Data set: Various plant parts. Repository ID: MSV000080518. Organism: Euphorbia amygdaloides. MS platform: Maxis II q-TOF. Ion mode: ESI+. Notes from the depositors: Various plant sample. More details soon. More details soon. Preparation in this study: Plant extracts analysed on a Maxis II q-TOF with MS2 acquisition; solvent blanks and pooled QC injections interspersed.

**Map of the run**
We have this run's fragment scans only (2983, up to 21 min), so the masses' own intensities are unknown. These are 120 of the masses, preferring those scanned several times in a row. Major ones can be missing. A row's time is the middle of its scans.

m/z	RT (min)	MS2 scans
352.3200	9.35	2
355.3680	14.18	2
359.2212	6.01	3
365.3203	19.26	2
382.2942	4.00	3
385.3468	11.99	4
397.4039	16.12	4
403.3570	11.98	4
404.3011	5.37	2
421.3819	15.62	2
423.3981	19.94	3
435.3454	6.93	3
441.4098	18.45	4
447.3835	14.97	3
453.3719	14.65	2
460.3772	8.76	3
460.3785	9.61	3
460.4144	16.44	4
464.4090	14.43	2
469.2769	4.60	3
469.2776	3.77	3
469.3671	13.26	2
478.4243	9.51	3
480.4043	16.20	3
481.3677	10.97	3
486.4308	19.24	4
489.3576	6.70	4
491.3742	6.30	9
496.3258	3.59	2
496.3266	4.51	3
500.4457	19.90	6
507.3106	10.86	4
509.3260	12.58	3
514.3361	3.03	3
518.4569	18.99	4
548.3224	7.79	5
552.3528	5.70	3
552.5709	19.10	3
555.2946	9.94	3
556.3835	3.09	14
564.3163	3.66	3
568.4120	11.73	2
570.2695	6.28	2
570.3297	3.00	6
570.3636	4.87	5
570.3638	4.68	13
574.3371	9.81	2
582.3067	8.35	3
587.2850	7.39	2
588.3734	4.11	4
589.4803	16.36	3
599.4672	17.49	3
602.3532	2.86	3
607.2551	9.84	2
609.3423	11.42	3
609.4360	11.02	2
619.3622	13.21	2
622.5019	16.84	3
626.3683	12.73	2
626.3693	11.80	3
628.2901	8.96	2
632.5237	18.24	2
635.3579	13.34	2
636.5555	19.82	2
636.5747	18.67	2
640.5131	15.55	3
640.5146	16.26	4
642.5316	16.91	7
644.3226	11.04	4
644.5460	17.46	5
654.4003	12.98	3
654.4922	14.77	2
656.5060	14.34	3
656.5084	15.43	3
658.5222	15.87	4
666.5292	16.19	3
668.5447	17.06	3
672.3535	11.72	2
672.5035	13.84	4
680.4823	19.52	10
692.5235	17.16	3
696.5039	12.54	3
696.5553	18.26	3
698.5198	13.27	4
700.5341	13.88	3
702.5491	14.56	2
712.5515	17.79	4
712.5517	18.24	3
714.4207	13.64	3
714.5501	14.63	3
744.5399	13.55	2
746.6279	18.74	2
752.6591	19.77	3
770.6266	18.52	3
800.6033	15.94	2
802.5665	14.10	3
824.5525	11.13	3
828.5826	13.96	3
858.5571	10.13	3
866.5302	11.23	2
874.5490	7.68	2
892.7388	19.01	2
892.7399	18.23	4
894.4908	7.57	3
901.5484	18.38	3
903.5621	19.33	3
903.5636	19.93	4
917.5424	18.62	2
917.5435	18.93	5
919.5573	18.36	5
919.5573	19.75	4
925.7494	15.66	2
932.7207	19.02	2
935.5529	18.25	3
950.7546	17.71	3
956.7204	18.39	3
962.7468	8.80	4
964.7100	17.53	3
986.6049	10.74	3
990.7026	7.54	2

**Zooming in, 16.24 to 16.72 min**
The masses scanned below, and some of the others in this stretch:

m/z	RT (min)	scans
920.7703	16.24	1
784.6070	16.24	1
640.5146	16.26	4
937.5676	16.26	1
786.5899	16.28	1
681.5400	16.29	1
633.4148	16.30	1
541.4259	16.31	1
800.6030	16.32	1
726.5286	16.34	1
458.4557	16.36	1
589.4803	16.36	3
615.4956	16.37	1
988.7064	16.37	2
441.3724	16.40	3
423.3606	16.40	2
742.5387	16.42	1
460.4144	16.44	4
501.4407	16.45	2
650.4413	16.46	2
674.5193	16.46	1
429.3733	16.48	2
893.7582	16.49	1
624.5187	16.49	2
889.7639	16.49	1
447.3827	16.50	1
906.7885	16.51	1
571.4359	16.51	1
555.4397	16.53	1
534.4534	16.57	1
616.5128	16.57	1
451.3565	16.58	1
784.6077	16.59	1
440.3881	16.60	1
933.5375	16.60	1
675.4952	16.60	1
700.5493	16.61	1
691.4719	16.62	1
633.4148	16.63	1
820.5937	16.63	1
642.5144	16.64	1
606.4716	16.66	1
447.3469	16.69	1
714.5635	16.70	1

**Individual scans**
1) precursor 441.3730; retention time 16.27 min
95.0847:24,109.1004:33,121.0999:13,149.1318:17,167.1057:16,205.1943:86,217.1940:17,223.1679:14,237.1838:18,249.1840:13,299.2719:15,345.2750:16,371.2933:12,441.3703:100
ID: Composition C30H49O2+; not identified further. Confidence 1.00.
Peak assignments:
- 95.0847 C7H11+
- 109.1004 C8H13+
- 149.1318 C11H17+
- 167.1057 C10H15O2+
- 205.1943 C15H25+
- 217.1940 C16H25+
- 223.1679 C14H23O2+
- 237.1838 C15H25O2+
- 249.1840 C16H25O2+
- 299.2719 C22H35+
- 371.2933 C25H39O2+ (C5H10 lost)
- 441.3703 C30H49O2+ (precursor)

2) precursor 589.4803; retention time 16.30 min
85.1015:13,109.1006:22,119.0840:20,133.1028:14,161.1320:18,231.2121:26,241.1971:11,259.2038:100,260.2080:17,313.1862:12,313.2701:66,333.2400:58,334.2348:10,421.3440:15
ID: Likely formula C37H64O5 ([M+H]+, ion C37H65O5+). A better scan would help confirm this. Confidence 0.89.
Peak assignments:
- 85.1015 C6H13+
- 109.1006 C8H13+
- 119.0840 C9H11+
- 259.2038 C18H27O+
- 333.2400 C21H33O3+

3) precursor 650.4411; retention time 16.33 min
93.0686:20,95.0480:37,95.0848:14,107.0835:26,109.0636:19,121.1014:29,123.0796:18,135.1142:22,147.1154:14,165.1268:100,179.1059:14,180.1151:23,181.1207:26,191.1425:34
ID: Ion formula probably C40H60NO6+. Confidence 0.56.
Peak assignments:
- 93.0686 C7H9+
- 95.0480 C6H7O+
- 95.0848 C7H11+
- 109.0636 C7H9O+
- 123.0796 C8H11O+
- 147.1154 C11H15+
- 165.1268 C11H17O+
- 179.1059 C11H15O2+
- 181.1207 C11H17O2+
- 191.1425 C13H19O+

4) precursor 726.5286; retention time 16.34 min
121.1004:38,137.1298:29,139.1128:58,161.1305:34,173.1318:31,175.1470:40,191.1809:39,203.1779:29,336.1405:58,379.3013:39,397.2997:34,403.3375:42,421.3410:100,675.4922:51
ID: Fragments with one fitting formula: 173.1318 C13H17+. No confident formula. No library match.

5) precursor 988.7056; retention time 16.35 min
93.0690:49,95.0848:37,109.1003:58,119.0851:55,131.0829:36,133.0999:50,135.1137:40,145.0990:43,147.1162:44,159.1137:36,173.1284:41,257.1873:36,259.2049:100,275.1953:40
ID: Fragments with one fitting formula: 147.1162 C11H15+, 119.0851 C9H11+, 109.1003 C8H13+, 95.0848 C7H11+, 93.0690 C7H9+. No confident formula. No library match.

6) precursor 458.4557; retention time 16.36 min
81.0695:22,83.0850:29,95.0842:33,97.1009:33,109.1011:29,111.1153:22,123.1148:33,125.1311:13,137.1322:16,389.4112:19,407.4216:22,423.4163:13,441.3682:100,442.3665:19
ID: Likely formula C28H56O3 ([M+NH4]+, ion C28H60NO3+). Confidence 0.72.
Peak assignments:
- 81.0695 C6H9+
- 83.0850 C6H11+
- 95.0842 C7H11+
- 97.1009 C7H13+
- 109.1011 C8H13+
- 111.1153 C8H15+
- 125.1311 C9H17+
- 137.1322 C10H17+
- 423.4163 C28H55O2+ (H2O + NH3 lost)

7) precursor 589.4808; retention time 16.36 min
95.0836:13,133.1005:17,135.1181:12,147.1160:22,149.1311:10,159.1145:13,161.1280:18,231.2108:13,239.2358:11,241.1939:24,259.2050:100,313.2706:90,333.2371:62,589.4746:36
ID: Likely formula C37H64O5 ([M+H]+, ion C37H65O5+). A better scan would help confirm this. Confidence 0.93.
Peak assignments:
- 147.1160 C11H15+
- 149.1311 C11H17+
- 239.2358 C16H31O+
- 241.1939 C18H25+
- 259.2050 C18H27O+
- 313.2706 C19H37O3+
- 589.4746 C37H65O5+ (precursor)

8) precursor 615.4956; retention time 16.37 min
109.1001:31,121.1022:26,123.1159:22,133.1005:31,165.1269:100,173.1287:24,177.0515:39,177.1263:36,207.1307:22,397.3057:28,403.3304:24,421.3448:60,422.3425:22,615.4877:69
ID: Fragments with one fitting formula: 165.1269 C11H17O+, 123.1159 C9H15+, 109.1001 C8H13+. No confident formula. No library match.

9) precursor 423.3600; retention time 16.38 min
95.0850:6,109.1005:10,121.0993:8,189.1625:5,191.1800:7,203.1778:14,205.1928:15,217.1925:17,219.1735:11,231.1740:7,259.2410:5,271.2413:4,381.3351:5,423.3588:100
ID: Composition C30H47O+; not identified further. Confidence 1.00.
Peak assignments:
- 95.0850 C7H11+
- 109.1005 C8H13+
- 189.1625 C14H21+
- 203.1778 C15H23+
- 219.1735 C15H23O+
- 231.1740 C16H23O+
- 259.2410 C19H31+
- 271.2413 C20H31+
- 423.3588 C30H47O+ (precursor)

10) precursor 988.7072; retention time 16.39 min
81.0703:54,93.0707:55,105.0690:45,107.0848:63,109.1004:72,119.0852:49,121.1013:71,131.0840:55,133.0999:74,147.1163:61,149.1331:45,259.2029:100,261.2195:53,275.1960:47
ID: Fragments with one fitting formula: 147.1163 C11H15+, 119.0852 C9H11+, 109.1004 C8H13+, 107.0848 C8H11+, 105.0690 C8H9+. No confident formula. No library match.

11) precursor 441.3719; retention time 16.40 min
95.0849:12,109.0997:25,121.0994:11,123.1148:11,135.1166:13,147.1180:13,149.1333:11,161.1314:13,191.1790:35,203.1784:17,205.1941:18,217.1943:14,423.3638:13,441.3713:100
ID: Composition C30H49O2+; not identified further. A better scan would help confirm this. Confidence 0.98.
Peak assignments:
- 95.0849 C7H11+
- 109.0997 C8H13+
- 135.1166 C10H15+
- 191.1790 C14H23+
- 203.1784 C15H23+
- 205.1941 C15H25+
- 217.1943 C16H25+
- 441.3713 C30H49O2+ (precursor)

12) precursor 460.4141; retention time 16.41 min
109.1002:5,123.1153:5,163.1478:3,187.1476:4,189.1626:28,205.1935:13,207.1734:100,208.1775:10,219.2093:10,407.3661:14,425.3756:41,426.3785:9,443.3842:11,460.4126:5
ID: Likely formula C30H50O2 ([M+NH4]+, ion C30H54NO2+). Confidence 0.99.
Peak assignments:
- 109.1002 C8H13+
- 123.1153 C9H15+
- 187.1476 C14H19+
- 189.1626 C14H21+
- 205.1935 C15H25+
- 207.1734 C14H23O+
- 219.2093 C16H27+
- 407.3661 C30H47+ (2 H2O + NH3 lost)
- 425.3756 C30H49O+ (H2O + NH3 lost)
- 443.3842 C30H51O2+ (NH3 lost)
- 460.4126 C30H54NO2+ (precursor)

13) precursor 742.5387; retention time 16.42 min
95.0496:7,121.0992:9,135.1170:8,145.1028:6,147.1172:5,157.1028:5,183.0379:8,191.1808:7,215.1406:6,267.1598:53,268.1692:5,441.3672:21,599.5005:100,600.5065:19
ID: Ion formula probably C41H77NO8P+. Confidence 0.74.
Peak assignments:
- 95.0496 C6H7O+
- 135.1170 C10H15+
- 267.1598 C18H21NO+•
- 268.1692 C18H22NO+
- 599.5005 C39H67O4+

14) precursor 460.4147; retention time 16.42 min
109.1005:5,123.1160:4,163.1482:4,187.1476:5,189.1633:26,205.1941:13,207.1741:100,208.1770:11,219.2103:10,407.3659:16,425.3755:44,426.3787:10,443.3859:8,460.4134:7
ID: Likely formula C30H50O2 ([M+NH4]+, ion C30H54NO2+). Confidence 0.99.
Peak assignments:
- 109.1005 C8H13+
- 123.1160 C9H15+
- 187.1476 C14H19+
- 189.1633 C14H21+
- 205.1941 C15H25+
- 207.1741 C14H23O+
- 219.2103 C16H27+
- 407.3659 C30H47+ (2 H2O + NH3 lost)
- 425.3755 C30H49O+ (H2O + NH3 lost)
- 443.3859 C30H51O2+ (NH3 lost)
- 460.4134 C30H54NO2+ (precursor)

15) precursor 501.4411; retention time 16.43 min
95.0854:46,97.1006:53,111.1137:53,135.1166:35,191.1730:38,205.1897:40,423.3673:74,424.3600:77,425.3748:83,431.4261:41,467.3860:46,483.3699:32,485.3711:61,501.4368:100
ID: Composition C32H57N2O2+; not identified further. Another ion of the same compound would help confirm this.

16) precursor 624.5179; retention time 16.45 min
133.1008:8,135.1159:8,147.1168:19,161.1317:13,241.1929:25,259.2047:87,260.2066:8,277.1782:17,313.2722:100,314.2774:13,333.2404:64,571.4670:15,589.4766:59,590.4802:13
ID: Ion formula probably C37H70NO6+.
Peak assignments:
- 135.1159 C10H15+
- 147.1168 C11H15+
- 241.1929 C18H25+
- 259.2047 C18H27O+
- 277.1782 C17H25O3+
- 313.2722 C19H37O3+
- 333.2404 C21H33O3+
- 571.4670 C37H63O4+ (2 H2O + NH3 lost)
- 589.4766 C37H65O5+ (H2O + NH3 lost)

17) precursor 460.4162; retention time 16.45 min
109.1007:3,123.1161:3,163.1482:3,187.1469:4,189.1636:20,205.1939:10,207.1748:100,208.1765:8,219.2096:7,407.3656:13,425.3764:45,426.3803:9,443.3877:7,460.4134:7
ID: Likely formula C30H50O2 ([M+NH4]+, ion C30H54NO2+).

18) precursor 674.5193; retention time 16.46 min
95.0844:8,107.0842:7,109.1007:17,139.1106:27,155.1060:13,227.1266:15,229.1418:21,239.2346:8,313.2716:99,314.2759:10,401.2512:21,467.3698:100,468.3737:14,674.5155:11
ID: Likely formula C37H68O9 ([M+NH4]+, ion C37H72NO9+). Confidence 0.97. Likely class: Glycerolipids.
Peak assignments:
- 95.0844 C7H11+
- 107.0842 C8H11+
- 109.1007 C8H13+
- 139.1106 C9H15O+
- 155.1060 C9H15O2+
- 227.1266 C12H19O4+
- 229.1418 C12H21O4+
- 239.2346 C16H31O+
- 313.2716 C19H37O3+
- 401.2512 C21H37O7+
- 467.3698 C28H51O5+
- 674.5155 C37H72NO9+ (precursor)

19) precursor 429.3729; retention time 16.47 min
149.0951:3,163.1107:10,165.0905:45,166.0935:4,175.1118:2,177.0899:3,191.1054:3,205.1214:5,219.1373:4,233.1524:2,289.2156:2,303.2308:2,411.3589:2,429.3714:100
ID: Composition C29H49O2+; not identified further. Confidence 0.99.
Peak assignments:
- 149.0951 C10H13O+
- 163.1107 C11H15O+
- 165.0905 C10H13O2+
- 177.0899 C11H13O2+
- 191.1054 C12H15O2+
- 205.1214 C13H17O2+
- 219.1373 C14H19O2+
- 233.1524 C15H21O2+
- 303.2308 C20H31O2+
- 411.3589 C29H47O+ (H2O lost)
- 429.3714 C29H49O2+ (precursor)

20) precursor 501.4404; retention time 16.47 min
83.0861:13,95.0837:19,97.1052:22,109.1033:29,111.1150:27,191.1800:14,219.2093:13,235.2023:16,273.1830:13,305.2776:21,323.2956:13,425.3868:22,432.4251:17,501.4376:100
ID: Composition C32H57N2O2+; not identified further. Another ion of the same compound would help confirm this.

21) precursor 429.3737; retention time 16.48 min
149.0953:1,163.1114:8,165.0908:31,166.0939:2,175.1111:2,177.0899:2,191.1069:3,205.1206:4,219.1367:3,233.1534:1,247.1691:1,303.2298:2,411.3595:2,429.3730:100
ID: Ranked ion formulas (unconfirmed): C29H49O2+, score 0.81. Assuming C29H49O2+: peaks explained: 411.3595 C29H47O+, 303.2298 C20H31O2+, 233.1534 C15H21O2+, 219.1367 C14H19O2+, 205.1206 C13H17O2+, 177.0899 C11H13O2+, 175.1111 C12H15O+, 165.0908 C10H13O2+, 163.1114 C11H15O+, 149.0953 C10H13O+. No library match.

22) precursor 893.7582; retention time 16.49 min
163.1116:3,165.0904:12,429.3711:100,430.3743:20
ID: Composition C58H101O6+; not identified further. Confidence 0.97.
Peak assignments:
- 165.0904 C10H13O2+
- 429.3711 C29H49O2+

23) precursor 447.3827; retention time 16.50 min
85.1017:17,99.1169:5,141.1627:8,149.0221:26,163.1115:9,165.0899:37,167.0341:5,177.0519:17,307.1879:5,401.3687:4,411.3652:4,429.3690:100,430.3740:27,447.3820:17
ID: Tentatively Tocopherylquinone, CC1=C(C)C(=O)C(CCC(C)(O)CCCC(C)CCCC(C)CCCC(C)C)=C(C)C1=O or a related isomer (C29H50O3, [M+H]+). Confidence 0.55.
Peak assignments:
- 99.1169 C7H15+
- 141.1627 C10H21+
- 163.1115 C11H15O+
- 165.0899 C10H13O2+
- 429.3690 C29H49O2+ (H2O lost)
- 447.3820 C29H51O3+ (precursor)

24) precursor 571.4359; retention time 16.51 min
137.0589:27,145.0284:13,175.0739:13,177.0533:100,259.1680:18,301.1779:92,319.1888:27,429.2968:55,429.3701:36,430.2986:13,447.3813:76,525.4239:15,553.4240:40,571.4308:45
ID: The ion is best explained as C36H59O5+.
Peak assignments:
- 137.0589 C8H9O2+
- 145.0284 C9H5O2+
- 175.0739 C11H11O2+
- 177.0533 C10H9O3+
- 259.1680 C17H23O2+
- 301.1779 C19H25O3+
- 319.1888 C19H27O4+
- 429.2968 C27H41O4+
- 429.3701 C29H49O2+
- 447.3813 C29H51O3+
- 553.4240 C36H57O4+ (H2O lost)
- 571.4308 C36H59O5+ (precursor)

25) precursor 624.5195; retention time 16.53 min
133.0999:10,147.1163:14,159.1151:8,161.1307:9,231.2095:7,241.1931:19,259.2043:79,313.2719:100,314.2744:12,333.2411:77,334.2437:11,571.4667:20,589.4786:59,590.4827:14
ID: Ion formula probably C37H70NO6+.
Peak assignments:
- 147.1163 C11H15+
- 159.1151 C12H15+
- 231.2095 C17H27+
- 241.1931 C18H25+
- 259.2043 C18H27O+
- 313.2719 C19H37O3+
- 333.2411 C21H33O3+
- 571.4667 C37H63O4+ (2 H2O + NH3 lost)
- 589.4786 C37H65O5+ (H2O + NH3 lost)

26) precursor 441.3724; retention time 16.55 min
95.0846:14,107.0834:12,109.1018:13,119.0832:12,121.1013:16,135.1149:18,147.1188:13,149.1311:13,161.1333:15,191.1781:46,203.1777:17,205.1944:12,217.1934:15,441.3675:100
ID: Fragments with one fitting formula: 149.1311 C11H17+, 95.0846 C7H11+. No confident formula. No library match.

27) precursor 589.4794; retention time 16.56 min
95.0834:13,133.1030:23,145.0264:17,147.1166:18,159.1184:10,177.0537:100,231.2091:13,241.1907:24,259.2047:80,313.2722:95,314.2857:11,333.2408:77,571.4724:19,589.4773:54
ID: Ion formula probably C37H65O5+.
Peak assignments:
- 147.1166 C11H15+
- 177.0537 C10H9O3+
- 231.2091 C17H27+
- 259.2047 C18H27O+
- 313.2722 C19H37O3+
- 333.2408 C21H33O3+
- 589.4773 C37H65O5+ (precursor)

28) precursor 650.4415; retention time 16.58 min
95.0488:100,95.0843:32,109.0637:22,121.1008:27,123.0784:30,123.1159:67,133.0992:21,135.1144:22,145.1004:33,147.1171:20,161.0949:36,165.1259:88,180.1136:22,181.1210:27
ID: Ion formula probably C40H60NO6+. Another ion of the same compound would help confirm this. Confidence 0.54.
Peak assignments:
- 95.0488 C6H7O+
- 95.0843 C7H11+
- 109.0637 C7H9O+
- 123.1159 C9H15+
- 145.1004 C11H13+
- 161.0949 C11H13O+
- 165.1259 C11H17O+
- 180.1136 C11H16O2+•
- 181.1210 C11H17O2+

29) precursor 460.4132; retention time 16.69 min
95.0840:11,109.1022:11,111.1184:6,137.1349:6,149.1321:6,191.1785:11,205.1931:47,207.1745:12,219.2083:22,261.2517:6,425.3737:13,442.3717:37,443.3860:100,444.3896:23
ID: Likely formula C30H50O2 ([M+NH4]+, ion C30H54NO2+). A better scan would help confirm this. Confidence 0.92.
Peak assignments:
- 95.0840 C7H11+
- 149.1321 C11H17+
- 191.1785 C14H23+
- 205.1931 C15H25+
- 425.3737 C30H49O+ (H2O + NH3 lost)
- 443.3860 C30H51O2+ (NH3 lost)

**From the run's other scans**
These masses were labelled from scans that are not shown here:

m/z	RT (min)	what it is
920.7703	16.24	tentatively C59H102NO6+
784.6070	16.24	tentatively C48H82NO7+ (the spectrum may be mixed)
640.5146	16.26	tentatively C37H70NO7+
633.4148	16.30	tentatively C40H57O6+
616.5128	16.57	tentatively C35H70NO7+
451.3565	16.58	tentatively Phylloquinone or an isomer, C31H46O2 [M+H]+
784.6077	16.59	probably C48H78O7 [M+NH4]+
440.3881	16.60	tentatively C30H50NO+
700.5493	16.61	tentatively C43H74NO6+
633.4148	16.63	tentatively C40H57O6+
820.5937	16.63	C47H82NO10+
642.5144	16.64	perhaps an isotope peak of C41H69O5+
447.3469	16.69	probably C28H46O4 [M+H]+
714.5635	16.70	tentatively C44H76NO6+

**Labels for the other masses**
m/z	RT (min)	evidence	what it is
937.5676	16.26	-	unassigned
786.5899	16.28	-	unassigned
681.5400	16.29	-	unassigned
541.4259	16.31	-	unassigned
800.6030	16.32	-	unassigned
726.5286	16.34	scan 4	unassigned
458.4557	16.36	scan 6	probably C28H56O3 [M+NH4]+
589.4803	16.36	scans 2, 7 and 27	probably C37H64O5 [M+H]+
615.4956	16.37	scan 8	unassigned
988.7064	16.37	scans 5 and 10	unassigned
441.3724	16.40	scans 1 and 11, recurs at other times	C30H49O2+ (perhaps background, or a peak's tail)
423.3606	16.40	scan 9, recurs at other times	C30H47O+ (perhaps background, or a peak's tail)
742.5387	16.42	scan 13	tentatively C41H77NO8P+
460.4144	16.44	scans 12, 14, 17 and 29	probably C30H50O2 [M+NH4]+
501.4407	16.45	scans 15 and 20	probably C32H57N2O2+
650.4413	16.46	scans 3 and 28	tentatively C40H60NO6+
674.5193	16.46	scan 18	probably C37H68O9 [M+NH4]+
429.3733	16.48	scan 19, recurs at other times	C29H49O2+ (perhaps background, or a peak's tail)
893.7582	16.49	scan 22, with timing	probably [2M+H]+ of the molecule that gives 447.3827 (tentatively Tocopherylquinone or an isomer)
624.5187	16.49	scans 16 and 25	tentatively C37H70NO6+
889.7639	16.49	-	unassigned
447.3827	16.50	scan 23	tentatively Tocopherylquinone or an isomer, C29H50O3 [M+H]+
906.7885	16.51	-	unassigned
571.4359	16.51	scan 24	C36H59O5+
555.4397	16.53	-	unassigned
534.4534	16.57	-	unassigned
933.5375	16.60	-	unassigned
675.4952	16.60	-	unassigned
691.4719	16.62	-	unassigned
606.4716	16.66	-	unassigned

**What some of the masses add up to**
- At 16.50 min, 2 masses probably come from one molecule, tentatively Tocopherylquinone or an isomer (C29H50O3): 447.3827 [M+H]+ and 893.7582 [2M+H]+.